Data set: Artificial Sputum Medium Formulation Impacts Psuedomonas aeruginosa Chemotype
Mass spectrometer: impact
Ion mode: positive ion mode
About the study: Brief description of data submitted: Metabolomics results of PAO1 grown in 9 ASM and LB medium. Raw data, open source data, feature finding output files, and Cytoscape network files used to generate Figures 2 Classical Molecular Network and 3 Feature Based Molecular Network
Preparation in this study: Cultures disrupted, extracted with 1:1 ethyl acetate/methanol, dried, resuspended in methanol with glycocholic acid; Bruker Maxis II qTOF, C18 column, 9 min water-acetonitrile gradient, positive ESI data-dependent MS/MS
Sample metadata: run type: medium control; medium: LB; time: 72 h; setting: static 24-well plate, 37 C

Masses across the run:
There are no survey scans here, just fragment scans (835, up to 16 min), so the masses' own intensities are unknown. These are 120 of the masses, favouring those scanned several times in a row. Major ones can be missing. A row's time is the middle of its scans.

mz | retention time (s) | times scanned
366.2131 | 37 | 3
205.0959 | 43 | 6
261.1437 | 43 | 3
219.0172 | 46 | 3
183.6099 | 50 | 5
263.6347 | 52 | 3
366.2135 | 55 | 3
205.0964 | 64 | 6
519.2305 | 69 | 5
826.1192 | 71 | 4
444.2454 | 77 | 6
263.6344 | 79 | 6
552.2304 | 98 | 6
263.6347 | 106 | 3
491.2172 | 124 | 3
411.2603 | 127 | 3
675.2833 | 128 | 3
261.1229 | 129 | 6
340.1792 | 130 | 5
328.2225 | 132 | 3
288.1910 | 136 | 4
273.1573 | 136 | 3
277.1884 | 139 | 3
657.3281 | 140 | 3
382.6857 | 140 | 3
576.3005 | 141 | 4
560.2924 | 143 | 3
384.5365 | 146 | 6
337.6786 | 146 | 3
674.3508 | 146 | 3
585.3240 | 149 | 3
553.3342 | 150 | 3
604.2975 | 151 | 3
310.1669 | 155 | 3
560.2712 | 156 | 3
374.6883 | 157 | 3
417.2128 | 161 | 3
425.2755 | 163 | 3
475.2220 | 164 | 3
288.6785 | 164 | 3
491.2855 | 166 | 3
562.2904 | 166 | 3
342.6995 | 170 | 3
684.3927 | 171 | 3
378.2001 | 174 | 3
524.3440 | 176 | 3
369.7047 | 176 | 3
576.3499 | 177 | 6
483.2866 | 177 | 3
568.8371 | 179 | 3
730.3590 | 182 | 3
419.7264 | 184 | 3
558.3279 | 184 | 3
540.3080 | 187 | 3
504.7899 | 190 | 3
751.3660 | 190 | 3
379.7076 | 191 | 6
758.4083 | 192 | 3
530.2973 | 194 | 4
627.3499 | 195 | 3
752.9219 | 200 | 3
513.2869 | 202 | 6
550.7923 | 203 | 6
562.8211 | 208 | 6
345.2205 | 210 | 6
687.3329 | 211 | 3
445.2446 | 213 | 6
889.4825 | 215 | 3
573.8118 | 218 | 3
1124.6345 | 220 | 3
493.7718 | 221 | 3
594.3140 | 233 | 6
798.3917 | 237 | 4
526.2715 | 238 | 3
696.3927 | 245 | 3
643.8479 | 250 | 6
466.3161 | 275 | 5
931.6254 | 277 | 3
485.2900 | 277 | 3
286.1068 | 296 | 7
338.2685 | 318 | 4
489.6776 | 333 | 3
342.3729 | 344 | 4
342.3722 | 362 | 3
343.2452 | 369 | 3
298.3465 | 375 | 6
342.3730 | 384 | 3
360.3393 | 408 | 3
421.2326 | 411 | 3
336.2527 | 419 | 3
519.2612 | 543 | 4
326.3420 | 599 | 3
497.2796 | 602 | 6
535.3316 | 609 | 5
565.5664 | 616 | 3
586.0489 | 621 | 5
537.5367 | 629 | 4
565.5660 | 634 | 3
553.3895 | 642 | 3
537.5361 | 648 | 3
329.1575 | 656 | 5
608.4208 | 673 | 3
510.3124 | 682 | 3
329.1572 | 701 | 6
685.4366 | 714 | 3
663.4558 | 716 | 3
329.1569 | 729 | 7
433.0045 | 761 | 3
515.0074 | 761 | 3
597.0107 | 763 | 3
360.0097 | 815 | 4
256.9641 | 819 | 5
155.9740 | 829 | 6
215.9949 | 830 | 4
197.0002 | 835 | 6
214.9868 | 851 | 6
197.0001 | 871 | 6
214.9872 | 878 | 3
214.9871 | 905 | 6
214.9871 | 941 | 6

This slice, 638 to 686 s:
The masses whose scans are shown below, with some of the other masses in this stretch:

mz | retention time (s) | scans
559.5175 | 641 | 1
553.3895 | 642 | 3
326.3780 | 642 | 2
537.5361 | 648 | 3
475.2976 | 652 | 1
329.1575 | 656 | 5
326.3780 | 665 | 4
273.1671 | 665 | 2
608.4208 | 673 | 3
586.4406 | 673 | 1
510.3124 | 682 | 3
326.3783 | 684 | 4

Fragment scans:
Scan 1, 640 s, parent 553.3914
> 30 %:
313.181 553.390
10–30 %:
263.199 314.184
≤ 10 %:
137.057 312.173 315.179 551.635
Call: Ion formula probably C30H58NaO5S+. Estimated probability 0.71.
Possible structures for C30H58O5S [M+Na]+ (probability): Didodecyl 3,3'-sulphinylbispropionate, CCCCCCCCCCCCOC(=O)CC[S+]([O-])CCC(=O)OCCCCCCCCCCCC 0.37 | not listed 0.63

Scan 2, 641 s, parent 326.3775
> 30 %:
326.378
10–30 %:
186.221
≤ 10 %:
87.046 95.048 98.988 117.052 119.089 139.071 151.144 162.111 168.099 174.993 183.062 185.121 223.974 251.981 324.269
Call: [M]+ of C22H48N; a weak lead is Didecyl-dimethylammonium, CCCCCCCCCC[N+](C)(C)CCCCCCCCCC or something close to it.

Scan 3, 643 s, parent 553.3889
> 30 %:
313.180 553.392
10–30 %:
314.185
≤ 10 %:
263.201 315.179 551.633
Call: Ion C30H58NaO5S+, likely [M+Na]+ of C30H58O5S; structure open. Estimated probability 0.71.
Possible structures for C30H58O5S [M+Na]+ (probability): Didodecyl 3,3'-sulphinylbispropionate, CCCCCCCCCCCCOC(=O)CC[S+]([O-])CCC(=O)OCCCCCCCCCCCC 0.37 | not listed 0.63
Assigned peaks: 263.201 = C17H27O2+ | 553.392 = C30H58NaO5S+ precursor

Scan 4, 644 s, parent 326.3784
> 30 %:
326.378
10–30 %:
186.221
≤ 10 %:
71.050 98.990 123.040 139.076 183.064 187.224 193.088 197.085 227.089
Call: The ion is C22H48N+. A better scan would help confirm this.

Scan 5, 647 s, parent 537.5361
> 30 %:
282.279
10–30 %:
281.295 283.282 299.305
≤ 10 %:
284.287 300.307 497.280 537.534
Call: [M+H]+ of C34H68N2O2; a weak lead is N-[2-(hexadecanoylamino)ethyl]hexadecanamide, CCCCCCCCCCCCCCCC(=O)NCCNC(=O)CCCCCCCCCCCCCCC or something close to it. Estimated probability 0.68. Likely class: Fatty Acyls.
Assigned peaks: 281.295 = C18H37N2+ | 282.279 = C18H36NO+ | 299.305 = C18H39N2O+ | 537.534 = C34H69N2O2+ precursor

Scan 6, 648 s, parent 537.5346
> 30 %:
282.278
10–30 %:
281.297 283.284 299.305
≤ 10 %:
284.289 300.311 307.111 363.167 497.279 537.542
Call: [M+H]+ of C34H68N2O2; a weak lead is N-[2-(hexadecanoylamino)ethyl]hexadecanamide, CCCCCCCCCCCCCCCC(=O)NCCNC(=O)CCCCCCCCCCCCCCC or something close to it. Estimated probability 0.67. Likely class: Fatty Acyls.
Assigned peaks: 281.297 = C18H37N2+ | 282.278 = C18H36NO+ | 299.305 = C18H39N2O+

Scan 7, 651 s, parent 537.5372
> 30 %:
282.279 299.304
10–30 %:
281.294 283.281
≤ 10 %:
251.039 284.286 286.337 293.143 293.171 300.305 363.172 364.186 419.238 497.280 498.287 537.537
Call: Ion C34H69N2O2+, likely [M+H]+ of C34H68N2O2; structure open. A better scan would help confirm this. Estimated probability 0.87.
Possible structures for C34H68N2O2 [M+H]+ (probability): N-[2-(hexadecanoylamino)ethyl]hexadecanamide, CCCCCCCCCCCCCCCC(=O)NCCNC(=O)CCCCCCCCCCCCCCC 0.41 | not listed 0.59
Assigned peaks: 281.294 = C18H37N2+ | 282.279 = C18H36NO+ | 299.304 = C18H39N2O+ | 537.537 = C34H69N2O2+ precursor

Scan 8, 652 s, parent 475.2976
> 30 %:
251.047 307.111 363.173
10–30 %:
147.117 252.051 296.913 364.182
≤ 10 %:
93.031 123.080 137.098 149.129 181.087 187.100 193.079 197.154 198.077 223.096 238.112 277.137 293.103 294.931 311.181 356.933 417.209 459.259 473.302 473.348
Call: Ion C28H44O4P+, likely [M+H]+ of C28H43O4P; structure open. Estimated probability 0.82. Likely class: Organic phosphoric acids and derivatives. A better scan would help confirm this.
Possible structures for C28H43O4P [M+H]+ (probability): bis(2,4-ditert-butylphenyl) hydrogen phosphate, CC(C)(C)c1ccc(OP(=O)(O)Oc2ccc(C(C)(C)C)cc2C(C)(C)C)c(C(C)(C)C)c1 0.47 | not listed 0.53
Assigned peaks: 123.080 = C8H11O+ | 147.117 = C11H15+ | 363.173 = C20H28O4P+

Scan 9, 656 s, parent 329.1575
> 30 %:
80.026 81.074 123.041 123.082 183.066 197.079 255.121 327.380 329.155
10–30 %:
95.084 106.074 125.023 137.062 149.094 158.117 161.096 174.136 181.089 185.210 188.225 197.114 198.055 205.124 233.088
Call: Losses from the precursor: C5H8O4 to 197.114, C6H12O6 to 149.094. No formula scored well. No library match.

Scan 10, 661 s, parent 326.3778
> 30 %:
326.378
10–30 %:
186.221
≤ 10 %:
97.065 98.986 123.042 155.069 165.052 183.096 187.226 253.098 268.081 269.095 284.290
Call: [M]+ of C22H48N; a weak lead is Didecyl-dimethylammonium, CCCCCCCCCC[N+](C)(C)CCCCCCCCCC or something close to it.

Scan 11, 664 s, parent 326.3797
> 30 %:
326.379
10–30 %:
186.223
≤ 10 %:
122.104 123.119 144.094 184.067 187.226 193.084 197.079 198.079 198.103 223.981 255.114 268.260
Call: The ion is C22H48N+. A better scan would help confirm this.

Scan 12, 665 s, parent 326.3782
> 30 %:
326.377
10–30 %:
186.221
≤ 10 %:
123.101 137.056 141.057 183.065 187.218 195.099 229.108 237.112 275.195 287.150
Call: [M]+ of C22H48N; a weak lead is Didecyl-dimethylammonium, CCCCCCCCCC[N+](C)(C)CCCCCCCCCC or something close to it.

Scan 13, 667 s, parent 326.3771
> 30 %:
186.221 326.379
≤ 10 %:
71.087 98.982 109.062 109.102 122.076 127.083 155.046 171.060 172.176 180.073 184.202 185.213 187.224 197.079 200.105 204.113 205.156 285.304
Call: [M]+ of C22H48N; a weak lead is Didecyl-dimethylammonium, CCCCCCCCCC[N+](C)(C)CCCCCCCCCC or something close to it.

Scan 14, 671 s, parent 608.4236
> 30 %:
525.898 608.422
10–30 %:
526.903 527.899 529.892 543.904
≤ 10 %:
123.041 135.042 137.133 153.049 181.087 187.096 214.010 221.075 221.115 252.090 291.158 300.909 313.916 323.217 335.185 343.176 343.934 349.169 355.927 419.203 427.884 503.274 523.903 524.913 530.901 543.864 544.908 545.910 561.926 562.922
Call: Ion formula probably C36H60NNaO3P+. This ion alone may not settle the call. Some main peaks are unassigned, so the spectrum may be mixed.

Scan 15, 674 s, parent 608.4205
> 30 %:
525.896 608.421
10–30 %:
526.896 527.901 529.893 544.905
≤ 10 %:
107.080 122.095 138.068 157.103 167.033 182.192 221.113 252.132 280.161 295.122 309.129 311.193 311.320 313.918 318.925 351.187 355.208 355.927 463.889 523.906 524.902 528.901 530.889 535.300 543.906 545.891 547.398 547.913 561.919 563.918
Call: Ion formula probably C36H60NNaO3P+. This ion alone may not settle the call.

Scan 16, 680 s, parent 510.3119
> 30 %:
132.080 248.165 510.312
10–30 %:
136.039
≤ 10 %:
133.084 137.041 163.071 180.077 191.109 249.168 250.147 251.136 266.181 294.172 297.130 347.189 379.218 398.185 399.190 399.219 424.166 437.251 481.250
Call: [M+H]+ of C33H39N3O2, probably Cyasorb, CCCCCCCCOc1ccc(-c2nc(-c3ccc(C)cc3C)nc(-c3ccc(C)cc3C)n2)c(O)c1. Estimated probability 0.80. Likely class: Phenol ethers.
Possible structures for C33H39N3O2 [M+H]+ (probability): Cyasorb, CCCCCCCCOc1ccc(-c2nc(-c3ccc(C)cc3C)nc(-c3ccc(C)cc3C)n2)c(O)c1 0.80 | CCCCC(CC)COc1ccc(-c2nc(-c3ccc(C)cc3C)nc(-c3ccc(C)cc3C)n2)c(O)c1 0.03 | not listed 0.17
Assigned peaks: 132.080 = C9H10N+ | 136.039 = C7H6NO2+ | 180.077 = C8H10N3O2+ | 248.165 = C15H22NO2+ | 398.185 = C25H24N3O2+ | 510.312 = C33H40N3O2+ precursor

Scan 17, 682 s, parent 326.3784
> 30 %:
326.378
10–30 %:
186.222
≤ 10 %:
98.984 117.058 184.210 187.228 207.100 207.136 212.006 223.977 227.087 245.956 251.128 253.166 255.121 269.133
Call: Didecyl-dimethylammonium, CCCCCCCCCC[N+](C)(C)CCCCCCCCCC or a close isomer (C22H48N, [M]+).

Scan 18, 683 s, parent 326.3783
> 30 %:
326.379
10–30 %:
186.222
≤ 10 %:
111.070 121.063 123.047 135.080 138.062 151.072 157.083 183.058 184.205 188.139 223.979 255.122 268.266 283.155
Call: Didecyl-dimethylammonium, CCCCCCCCCC[N+](C)(C)CCCCCCCCCC or a close isomer (C22H48N, [M]+).

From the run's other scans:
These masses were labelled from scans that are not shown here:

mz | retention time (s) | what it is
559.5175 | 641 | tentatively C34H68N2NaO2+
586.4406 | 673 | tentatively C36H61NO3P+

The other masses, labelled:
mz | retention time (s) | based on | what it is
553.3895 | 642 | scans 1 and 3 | probably C30H58O5S [M+Na]+
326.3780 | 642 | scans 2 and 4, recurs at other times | tentatively Didecyl-dimethylammonium or an isomer, C22H48N [M]+, usually a lab contaminant (perhaps background, or a peak's tail)
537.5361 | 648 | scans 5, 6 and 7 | tentatively N-[2-(hexadecanoylamino)ethyl]hexadecanamide or an isomer, C34H68N2O2 [M+H]+, usually a lab contaminant
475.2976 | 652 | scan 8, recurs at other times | probably C28H43O4P [M+H]+ (perhaps background, or a peak's tail)
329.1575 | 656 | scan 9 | unknown
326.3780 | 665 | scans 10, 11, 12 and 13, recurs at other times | tentatively Didecyl-dimethylammonium or an isomer, C22H48N [M]+, usually a lab contaminant (perhaps background, or a peak's tail)
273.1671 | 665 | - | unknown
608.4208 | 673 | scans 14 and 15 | tentatively C36H60NNaO3P+ (the spectrum may be mixed)
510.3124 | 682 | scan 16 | likely Cyasorb, C33H39N3O2 [M+H]+, usually a lab contaminant
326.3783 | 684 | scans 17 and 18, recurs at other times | likely Didecyl-dimethylammonium or an isomer, C22H48N [M]+, usually a lab contaminant (perhaps background, or a peak's tail)